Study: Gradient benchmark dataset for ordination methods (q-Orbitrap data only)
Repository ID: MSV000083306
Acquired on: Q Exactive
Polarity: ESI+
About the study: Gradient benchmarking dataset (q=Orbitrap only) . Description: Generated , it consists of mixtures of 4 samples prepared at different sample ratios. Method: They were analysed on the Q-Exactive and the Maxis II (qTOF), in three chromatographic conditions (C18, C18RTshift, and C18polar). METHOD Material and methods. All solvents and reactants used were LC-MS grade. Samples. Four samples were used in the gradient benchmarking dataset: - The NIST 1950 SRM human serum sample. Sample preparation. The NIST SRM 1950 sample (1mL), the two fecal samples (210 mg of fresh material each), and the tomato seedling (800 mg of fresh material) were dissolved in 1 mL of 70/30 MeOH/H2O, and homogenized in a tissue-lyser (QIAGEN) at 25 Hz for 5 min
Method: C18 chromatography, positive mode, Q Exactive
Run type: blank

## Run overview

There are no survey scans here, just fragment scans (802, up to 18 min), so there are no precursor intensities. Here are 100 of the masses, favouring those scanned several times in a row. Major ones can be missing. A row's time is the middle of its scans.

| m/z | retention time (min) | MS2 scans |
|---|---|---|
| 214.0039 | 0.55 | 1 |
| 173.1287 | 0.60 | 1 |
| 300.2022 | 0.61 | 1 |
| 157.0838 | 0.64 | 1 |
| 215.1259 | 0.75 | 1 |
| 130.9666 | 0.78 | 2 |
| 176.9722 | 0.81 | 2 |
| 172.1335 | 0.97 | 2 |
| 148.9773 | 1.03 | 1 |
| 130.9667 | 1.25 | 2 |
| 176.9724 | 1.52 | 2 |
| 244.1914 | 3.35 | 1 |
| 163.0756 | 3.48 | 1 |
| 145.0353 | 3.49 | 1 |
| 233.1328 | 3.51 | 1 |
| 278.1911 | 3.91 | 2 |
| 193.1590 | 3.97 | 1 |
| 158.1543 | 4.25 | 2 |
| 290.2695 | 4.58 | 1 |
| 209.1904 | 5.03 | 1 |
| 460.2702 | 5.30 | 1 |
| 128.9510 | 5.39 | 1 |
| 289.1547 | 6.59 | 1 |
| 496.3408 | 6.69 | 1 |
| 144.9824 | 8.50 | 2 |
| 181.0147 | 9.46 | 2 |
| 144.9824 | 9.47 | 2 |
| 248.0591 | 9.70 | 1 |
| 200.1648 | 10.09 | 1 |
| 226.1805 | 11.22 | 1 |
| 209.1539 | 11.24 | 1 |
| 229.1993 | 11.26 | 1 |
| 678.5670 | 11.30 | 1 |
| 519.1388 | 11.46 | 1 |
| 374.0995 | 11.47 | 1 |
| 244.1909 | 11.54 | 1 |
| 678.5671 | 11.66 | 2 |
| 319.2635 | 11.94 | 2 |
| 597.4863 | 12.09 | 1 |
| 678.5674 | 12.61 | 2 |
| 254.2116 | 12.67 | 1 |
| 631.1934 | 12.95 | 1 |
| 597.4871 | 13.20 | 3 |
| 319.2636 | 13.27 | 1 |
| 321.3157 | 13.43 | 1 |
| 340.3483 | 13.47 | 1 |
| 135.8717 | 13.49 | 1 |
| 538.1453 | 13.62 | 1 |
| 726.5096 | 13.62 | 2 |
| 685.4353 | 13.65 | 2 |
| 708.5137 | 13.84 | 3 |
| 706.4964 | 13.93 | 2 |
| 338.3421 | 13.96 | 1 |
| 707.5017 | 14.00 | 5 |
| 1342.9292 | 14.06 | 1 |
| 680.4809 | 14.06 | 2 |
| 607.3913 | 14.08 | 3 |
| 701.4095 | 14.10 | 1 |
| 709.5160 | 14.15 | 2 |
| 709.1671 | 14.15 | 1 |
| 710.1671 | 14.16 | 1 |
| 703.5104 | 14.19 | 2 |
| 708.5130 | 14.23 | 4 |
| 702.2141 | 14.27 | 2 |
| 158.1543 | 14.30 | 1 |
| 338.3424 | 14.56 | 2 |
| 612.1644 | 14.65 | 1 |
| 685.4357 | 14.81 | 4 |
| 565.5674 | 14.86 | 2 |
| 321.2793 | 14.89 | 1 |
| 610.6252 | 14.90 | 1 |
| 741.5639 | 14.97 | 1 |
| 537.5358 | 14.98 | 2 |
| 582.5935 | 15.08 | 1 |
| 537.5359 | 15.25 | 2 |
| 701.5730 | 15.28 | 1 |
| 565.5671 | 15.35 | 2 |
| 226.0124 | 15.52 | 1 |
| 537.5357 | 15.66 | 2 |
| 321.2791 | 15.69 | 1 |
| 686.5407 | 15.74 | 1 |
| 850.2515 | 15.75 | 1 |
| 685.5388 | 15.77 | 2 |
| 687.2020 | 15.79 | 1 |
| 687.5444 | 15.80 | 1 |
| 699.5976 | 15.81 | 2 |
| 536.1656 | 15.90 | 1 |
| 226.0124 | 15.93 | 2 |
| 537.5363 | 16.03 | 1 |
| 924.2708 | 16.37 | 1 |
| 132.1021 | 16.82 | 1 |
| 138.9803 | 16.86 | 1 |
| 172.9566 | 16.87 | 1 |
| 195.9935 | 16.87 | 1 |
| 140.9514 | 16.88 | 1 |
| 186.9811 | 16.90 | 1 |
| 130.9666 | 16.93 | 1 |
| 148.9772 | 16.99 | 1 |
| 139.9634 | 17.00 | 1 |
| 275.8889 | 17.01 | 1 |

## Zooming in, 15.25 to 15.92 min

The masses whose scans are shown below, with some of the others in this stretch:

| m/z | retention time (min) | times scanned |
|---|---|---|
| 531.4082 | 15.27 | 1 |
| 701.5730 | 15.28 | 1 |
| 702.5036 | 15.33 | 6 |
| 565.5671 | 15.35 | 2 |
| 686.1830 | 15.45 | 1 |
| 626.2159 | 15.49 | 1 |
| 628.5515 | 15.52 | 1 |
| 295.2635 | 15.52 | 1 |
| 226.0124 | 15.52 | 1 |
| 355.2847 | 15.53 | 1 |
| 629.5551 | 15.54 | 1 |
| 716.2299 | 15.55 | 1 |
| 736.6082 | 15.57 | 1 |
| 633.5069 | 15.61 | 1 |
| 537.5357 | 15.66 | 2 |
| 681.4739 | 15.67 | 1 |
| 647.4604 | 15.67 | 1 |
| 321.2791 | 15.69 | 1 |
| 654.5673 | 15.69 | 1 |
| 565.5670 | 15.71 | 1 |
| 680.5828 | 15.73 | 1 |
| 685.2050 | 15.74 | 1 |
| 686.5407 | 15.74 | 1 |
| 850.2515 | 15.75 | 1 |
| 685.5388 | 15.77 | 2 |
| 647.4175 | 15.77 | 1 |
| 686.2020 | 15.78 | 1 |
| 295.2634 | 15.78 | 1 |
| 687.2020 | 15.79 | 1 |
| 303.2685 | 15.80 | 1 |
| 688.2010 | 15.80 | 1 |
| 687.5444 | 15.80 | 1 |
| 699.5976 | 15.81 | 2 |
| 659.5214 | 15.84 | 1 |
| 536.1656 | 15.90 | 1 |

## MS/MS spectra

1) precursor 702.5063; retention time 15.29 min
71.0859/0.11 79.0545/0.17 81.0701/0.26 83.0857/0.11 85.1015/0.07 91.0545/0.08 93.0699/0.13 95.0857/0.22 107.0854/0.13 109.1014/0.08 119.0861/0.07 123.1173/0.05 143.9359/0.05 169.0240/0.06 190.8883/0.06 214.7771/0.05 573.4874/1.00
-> Ion formula C38H73NO8P+; adduct and structure open. Confidence 0.94. Class: Glycerophospholipids.
Assigned peaks:
  m/z 573.4874 C37H65O4+
  m/z 123.1173 C9H15+
  m/z 119.0861 C9H11+
  m/z 109.1014 C8H13+
  m/z 107.0854 C8H11+
  m/z 95.0857 C7H11+
  m/z 93.0699 C7H9+
  m/z 91.0545 C7H7+
  m/z 85.1015 C6H13+
  m/z 83.0857 C6H11+
  m/z 81.0701 C6H9+
  m/z 79.0545 C6H7+
  m/z 71.0859 C5H11+

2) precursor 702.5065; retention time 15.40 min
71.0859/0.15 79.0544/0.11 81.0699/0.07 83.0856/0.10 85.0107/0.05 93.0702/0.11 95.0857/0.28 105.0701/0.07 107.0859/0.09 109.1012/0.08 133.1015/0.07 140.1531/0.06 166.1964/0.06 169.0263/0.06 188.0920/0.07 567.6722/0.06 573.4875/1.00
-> Ion formula C38H73NO8P+; adduct and structure open. Confidence 0.94.
Assigned peaks:
  m/z 573.4875 C37H65O4+
  m/z 188.0920 C8H14NO4+
  m/z 169.0263 C4H10O5P+
  m/z 133.1015 C10H13+
  m/z 109.1012 C8H13+
  m/z 107.0859 C8H11+
  m/z 105.0701 C8H9+
  m/z 95.0857 C7H11+
  m/z 93.0702 C7H9+
  m/z 83.0856 C6H11+
  m/z 81.0699 C6H9+
  m/z 79.0544 C6H7+
  m/z 71.0859 C5H11+

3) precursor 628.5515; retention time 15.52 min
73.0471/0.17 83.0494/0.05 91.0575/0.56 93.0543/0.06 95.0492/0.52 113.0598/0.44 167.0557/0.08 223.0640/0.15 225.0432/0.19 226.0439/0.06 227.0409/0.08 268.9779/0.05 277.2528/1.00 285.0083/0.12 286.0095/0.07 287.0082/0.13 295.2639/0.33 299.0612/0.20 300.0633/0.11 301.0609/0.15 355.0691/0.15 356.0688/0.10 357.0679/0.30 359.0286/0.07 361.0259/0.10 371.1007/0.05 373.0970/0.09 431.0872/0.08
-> Ion formula C37H74NO6+; adduct and structure open. A better scan would help confirm this.

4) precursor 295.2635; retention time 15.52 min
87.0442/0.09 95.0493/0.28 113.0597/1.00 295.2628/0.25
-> Ion formula C19H35O2+; adduct and structure open. Confidence 0.99.
Assigned peaks:
  m/z 295.2628 precursor
  m/z 113.0597 C6H9O2+
  m/z 95.0493 C6H7O+
  m/z 87.0442 C4H7O2+

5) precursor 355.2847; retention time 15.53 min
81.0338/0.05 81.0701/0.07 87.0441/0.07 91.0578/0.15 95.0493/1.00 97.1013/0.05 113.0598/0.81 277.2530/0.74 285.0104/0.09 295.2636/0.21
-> Likely formula C21H38O4 ([M+H]+, ion C21H39O4+). Confidence 0.92.
Assigned peaks:
  m/z 295.2636 C19H35O2+ (loss of C2H4O2)
  m/z 277.2530 C19H33O+ (loss of C2H6O3)
  m/z 113.0598 C6H9O2+
  m/z 97.1013 C7H13+
  m/z 95.0493 C6H7O+
  m/z 87.0441 C4H7O2+
  m/z 81.0701 C6H9+
  m/z 81.0338 C5H5O+
Chance of each structure for C21H38O4 [M+H]+:
  Persenone B, CCCCCCCCCCCCCC=CC(=O)CC(O)COC(C)=O, p=0.21
  [(2R,3R,4R)-2-methyl-5-oxo-4-tetradecyloxolan-3-yl] acetate, CCCCCCCCCCCCCCC1C(=O)OC(C)C1OC(C)=O, p=0.04
  7-(2-hydroxytetradecyl)-2,6-dioxabicyclo[3.3.1]nonan-3-one, CCCCCCCCCCCCC(O)CC1CC2CC(CC(=O)O2)O1, p=0.03
  something else, p=0.72

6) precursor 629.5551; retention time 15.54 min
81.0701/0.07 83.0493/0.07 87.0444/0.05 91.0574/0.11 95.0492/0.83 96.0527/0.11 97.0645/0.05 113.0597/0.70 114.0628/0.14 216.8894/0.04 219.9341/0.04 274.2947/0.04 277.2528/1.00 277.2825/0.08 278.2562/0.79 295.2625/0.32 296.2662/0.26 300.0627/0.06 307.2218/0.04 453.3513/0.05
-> Best ion formula, uncertain: C37H74NO6+. What was isolated is the M+1 isotope of that ion. Confidence 0.75.

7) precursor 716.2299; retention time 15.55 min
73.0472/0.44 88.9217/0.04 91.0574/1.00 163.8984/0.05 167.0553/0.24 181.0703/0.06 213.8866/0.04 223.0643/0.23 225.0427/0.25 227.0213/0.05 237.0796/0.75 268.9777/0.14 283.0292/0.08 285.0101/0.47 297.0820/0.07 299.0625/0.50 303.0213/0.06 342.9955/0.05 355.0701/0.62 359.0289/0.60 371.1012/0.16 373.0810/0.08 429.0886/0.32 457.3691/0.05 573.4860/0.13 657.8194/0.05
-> Likely siloxane background ion. Confidence 0.95.

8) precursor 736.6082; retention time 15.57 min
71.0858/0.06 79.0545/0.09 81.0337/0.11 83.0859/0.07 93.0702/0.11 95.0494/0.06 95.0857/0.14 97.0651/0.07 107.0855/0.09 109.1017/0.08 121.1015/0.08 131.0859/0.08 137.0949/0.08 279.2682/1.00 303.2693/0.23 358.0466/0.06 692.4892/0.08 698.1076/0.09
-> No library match. Tentative formulas, best first: C44H82NO7+, score 0.47. By mass alone: 131.0859 C10H11+, 121.1015 C9H13+, 109.1017 C8H13+, 107.0855 C8H11+, 97.0651 C6H9O+, 95.0857 C7H11+, 95.0494 C6H7O+, 93.0702 C7H9+, 83.0859 C6H11+, 81.0337 C5H5O+, 79.0545 C6H7+, 71.0858 C5H11+.

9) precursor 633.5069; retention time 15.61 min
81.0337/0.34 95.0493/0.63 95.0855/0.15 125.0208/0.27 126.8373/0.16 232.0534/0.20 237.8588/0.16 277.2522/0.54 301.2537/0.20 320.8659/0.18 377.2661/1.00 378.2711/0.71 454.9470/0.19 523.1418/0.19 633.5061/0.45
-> Best ion formula, uncertain: C37H70NaO6+. A better scan would help confirm this. Confidence 0.72.
Assigned peaks:
  m/z 633.5061 precursor
  m/z 377.2661 C21H38NaO4+
  m/z 301.2537 C21H33O+
  m/z 277.2522 C19H33O+
  m/z 125.0208 C4H6NaO3+
  m/z 95.0855 C7H11+
  m/z 95.0493 C6H7O+
  m/z 81.0337 C5H5O+

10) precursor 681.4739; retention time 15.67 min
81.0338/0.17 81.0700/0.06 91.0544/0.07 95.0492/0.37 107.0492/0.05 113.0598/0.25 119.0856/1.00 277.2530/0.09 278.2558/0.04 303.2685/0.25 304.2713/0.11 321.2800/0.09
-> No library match. Tentative formulas, best first: C42H65O7+, score 0.69. If right, neutral C42H64O7, [M+H]+. Assuming C42H65O7+: peaks explained: 321.2800 C21H37O2+, 303.2685 C21H35O+, 277.2530 C19H33O+, 119.0856 C9H11+, 113.0598 C6H9O2+, 107.0492 C7H7O+, 95.0492 C6H7O+, 91.0544 C7H7+, 81.0700 C6H9+, 81.0338 C5H5O+.

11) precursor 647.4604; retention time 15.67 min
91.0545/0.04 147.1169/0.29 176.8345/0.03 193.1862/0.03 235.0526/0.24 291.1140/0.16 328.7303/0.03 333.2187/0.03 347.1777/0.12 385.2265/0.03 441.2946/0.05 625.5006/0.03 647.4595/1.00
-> Tentatively Irgafos 168, CC(C)(C)c1ccc(OP(Oc2ccc(C(C)(C)C)cc2C(C)(C)C)Oc2ccc(C(C)(C)C)cc2C(C)(C)C)c(C(C)(C)C)c1 (C42H63O3P, [M+H]+). Confidence 0.57.
Assigned peaks:
  m/z 647.4595 precursor
  m/z 347.1777 C20H28O3P+
  m/z 291.1140 C16H20O3P+
  m/z 235.0526 C12H12O3P+
  m/z 147.1169 C11H15+
  m/z 91.0545 C7H7+
Chance of each structure for C42H63O3P [M+H]+:
  Irgafos 168, CC(C)(C)c1ccc(OP(Oc2ccc(C(C)(C)C)cc2C(C)(C)C)Oc2ccc(C(C)(C)C)cc2C(C)(C)C)c(C(C)(C)C)c1, p=0.57
  tris(3,5-ditert-butylphenyl) phosphite, CC(C)(C)c1cc(OP(Oc2cc(C(C)(C)C)cc(C(C)(C)C)c2)Oc2cc(C(C)(C)C)cc(C(C)(C)C)c2)cc(C(C)(C)C)c1, p=0.03
  tris(2,5-ditert-butylphenyl) phosphite, CC(C)(C)c1ccc(C(C)(C)C)c(OP(Oc2cc(C(C)(C)C)ccc2C(C)(C)C)Oc2cc(C(C)(C)C)ccc2C(C)(C)C)c1, p=0.03
  something else, p=0.37

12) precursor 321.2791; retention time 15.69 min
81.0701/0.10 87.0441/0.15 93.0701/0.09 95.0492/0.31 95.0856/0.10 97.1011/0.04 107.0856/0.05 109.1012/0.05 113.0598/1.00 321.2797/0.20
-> Ion formula C21H37O2+; adduct and structure open. Confidence 1.00.
Assigned peaks:
  m/z 321.2797 precursor
  m/z 113.0598 C6H9O2+
  m/z 109.1012 C8H13+
  m/z 107.0856 C8H11+
  m/z 97.1011 C7H13+
  m/z 95.0856 C7H11+
  m/z 95.0492 C6H7O+
  m/z 93.0701 C7H9+
  m/z 87.0441 C4H7O2+
  m/z 81.0701 C6H9+

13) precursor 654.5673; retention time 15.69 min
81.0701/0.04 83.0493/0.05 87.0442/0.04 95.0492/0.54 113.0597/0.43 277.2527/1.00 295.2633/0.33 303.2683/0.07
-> Best ion formula, uncertain: C39H76NO6+. This ion alone may not settle the call. Confidence 0.78.
Assigned peaks:
  m/z 303.2683 C21H35O+
  m/z 295.2633 C19H35O2+
  m/z 277.2527 C19H33O+
  m/z 113.0597 C6H9O2+
  m/z 95.0492 C6H7O+
  m/z 87.0442 C4H7O2+
  m/z 83.0493 C5H7O+
  m/z 81.0701 C6H9+

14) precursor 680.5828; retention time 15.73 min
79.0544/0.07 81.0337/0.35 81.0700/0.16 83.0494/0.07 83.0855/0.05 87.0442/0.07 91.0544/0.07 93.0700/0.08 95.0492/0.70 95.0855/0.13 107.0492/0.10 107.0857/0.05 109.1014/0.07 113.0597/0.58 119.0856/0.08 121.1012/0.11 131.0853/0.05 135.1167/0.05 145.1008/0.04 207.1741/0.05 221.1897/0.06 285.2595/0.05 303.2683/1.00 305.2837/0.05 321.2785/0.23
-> Best ion formula, uncertain: C41H78NO6+.
Assigned peaks:
  m/z 321.2785 C21H37O2+
  m/z 305.2837 C21H37O+
  m/z 303.2683 C21H35O+
  m/z 221.1897 C15H25O+
  m/z 207.1741 C14H23O+
  m/z 145.1008 C11H13+
  m/z 135.1167 C10H15+
  m/z 131.0853 C10H11+
  m/z 121.1012 C9H13+
  m/z 119.0856 C9H11+
  m/z 113.0597 C6H9O2+
  m/z 109.1014 C8H13+
  m/z 107.0857 C8H11+
  m/z 107.0492 C7H7O+
  m/z 95.0855 C7H11+
  m/z 95.0492 C6H7O+
  m/z 93.0700 C7H9+
  m/z 91.0544 C7H7+
  m/z 87.0442 C4H7O2+
  m/z 83.0855 C6H11+
  m/z 83.0494 C5H7O+
  m/z 81.0700 C6H9+
  m/z 81.0337 C5H5O+
  m/z 79.0544 C6H7+

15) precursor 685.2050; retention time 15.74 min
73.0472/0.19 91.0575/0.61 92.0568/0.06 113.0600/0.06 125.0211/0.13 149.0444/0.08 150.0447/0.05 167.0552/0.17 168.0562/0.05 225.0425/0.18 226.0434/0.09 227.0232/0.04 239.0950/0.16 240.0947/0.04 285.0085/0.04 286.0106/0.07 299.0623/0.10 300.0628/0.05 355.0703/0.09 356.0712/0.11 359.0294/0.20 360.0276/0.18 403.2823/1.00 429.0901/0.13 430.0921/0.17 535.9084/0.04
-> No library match. No formula scored well. By mass alone: 149.0444 C5H9O5+, 113.0600 C6H9O2+.

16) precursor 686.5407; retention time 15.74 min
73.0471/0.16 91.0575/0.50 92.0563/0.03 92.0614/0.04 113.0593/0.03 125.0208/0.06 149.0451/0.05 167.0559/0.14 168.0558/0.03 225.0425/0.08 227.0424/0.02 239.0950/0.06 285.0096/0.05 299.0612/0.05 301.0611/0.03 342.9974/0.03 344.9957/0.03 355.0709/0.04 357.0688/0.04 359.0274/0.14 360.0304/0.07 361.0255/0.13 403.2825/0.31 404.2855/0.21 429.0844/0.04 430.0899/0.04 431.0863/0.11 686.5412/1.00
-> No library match. No formula scored well. By mass alone: 168.0558 C10H6N3+, 149.0451 C5H9O5+, 113.0593 C6H9O2+.

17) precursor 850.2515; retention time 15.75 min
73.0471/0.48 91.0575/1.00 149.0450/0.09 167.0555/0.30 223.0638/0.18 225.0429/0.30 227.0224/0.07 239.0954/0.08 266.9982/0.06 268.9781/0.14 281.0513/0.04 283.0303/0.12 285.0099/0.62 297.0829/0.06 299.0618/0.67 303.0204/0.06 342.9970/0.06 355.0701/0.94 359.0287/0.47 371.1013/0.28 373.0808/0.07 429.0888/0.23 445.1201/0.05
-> Likely siloxane background ion. Confidence 0.95.

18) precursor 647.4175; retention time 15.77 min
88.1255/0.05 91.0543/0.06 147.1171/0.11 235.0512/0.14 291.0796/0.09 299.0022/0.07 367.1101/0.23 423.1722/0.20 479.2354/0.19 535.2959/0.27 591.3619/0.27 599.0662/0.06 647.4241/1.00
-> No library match. No formula scored well. By mass alone: 147.1171 C11H15+, 91.0543 C7H7+. Possible markers: 91.0543 (benzyl or tropylium).

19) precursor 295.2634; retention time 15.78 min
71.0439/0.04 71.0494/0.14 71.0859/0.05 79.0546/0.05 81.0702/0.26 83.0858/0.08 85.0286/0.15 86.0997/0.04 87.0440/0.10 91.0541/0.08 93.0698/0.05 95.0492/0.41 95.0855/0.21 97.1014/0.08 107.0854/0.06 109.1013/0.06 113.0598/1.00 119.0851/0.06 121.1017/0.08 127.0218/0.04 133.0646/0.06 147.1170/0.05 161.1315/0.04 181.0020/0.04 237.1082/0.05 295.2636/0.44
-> Ion formula C19H35O2+; adduct and structure open. Confidence 1.00.
Assigned peaks:
  m/z 295.2636 precursor
  m/z 147.1170 C11H15+
  m/z 121.1017 C9H13+
  m/z 119.0851 C9H11+
  m/z 113.0598 C6H9O2+
  m/z 109.1013 C8H13+
  m/z 107.0854 C8H11+
  m/z 97.1014 C7H13+
  m/z 95.0855 C7H11+
  m/z 95.0492 C6H7O+
  m/z 93.0698 C7H9+
  m/z 91.0541 C7H7+
  m/z 87.0440 C4H7O2+
  m/z 85.0286 C4H5O2+
  m/z 83.0858 C6H11+
  m/z 81.0702 C6H9+
  m/z 79.0546 C6H7+
  m/z 71.0859 C5H11+
  m/z 71.0494 C4H7O+

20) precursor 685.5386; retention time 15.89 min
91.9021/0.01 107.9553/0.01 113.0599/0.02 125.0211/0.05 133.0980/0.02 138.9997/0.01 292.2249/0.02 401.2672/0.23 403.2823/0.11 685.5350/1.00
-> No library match. Tentative formulas, best first: C41H74NaO6+, score 0.23. By mass alone: 113.0599 C6H9O2+.

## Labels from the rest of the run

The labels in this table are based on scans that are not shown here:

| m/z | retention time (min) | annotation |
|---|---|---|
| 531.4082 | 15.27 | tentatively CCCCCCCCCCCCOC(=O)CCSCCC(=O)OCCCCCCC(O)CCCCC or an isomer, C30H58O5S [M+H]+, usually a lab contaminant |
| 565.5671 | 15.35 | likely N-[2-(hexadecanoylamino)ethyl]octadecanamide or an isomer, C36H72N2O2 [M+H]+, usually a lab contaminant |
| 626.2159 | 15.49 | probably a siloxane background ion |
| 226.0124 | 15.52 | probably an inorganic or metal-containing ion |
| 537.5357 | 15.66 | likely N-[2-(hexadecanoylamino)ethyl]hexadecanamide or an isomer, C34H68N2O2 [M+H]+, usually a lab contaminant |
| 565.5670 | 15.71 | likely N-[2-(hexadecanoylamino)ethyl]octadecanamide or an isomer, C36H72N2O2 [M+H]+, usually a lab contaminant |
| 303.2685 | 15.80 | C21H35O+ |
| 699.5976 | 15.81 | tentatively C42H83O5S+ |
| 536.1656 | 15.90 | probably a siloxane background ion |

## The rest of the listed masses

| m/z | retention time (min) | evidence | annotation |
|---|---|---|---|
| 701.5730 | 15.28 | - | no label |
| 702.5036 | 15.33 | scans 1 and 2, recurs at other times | C38H73NO8P+ (perhaps background, or a peak's tail) |
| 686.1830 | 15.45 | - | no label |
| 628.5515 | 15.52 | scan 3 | probably C37H74NO6+ |
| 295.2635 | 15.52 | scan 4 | C19H35O2+ |
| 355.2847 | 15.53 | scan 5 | probably C21H38O4 [M+H]+ |
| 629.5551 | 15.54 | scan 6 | perhaps an isotope peak of C37H74NO6+ |
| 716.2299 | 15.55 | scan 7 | probably a siloxane background ion |
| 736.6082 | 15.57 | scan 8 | no label |
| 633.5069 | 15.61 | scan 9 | tentatively C37H70NaO6+ |
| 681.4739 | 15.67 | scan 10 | no label |
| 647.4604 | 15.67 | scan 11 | tentatively Irgafos 168, C42H63O3P [M+H]+, usually a lab contaminant |
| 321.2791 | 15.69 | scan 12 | C21H37O2+ |
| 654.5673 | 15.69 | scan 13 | tentatively C39H76NO6+ |
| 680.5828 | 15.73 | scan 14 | tentatively C41H78NO6+ |
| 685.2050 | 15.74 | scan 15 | no label |
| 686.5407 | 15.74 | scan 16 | no label |
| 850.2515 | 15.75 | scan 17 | probably a siloxane background ion |
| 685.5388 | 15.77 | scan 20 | no label |
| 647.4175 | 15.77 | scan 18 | no label |
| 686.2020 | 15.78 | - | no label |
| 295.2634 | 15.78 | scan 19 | C19H35O2+ |
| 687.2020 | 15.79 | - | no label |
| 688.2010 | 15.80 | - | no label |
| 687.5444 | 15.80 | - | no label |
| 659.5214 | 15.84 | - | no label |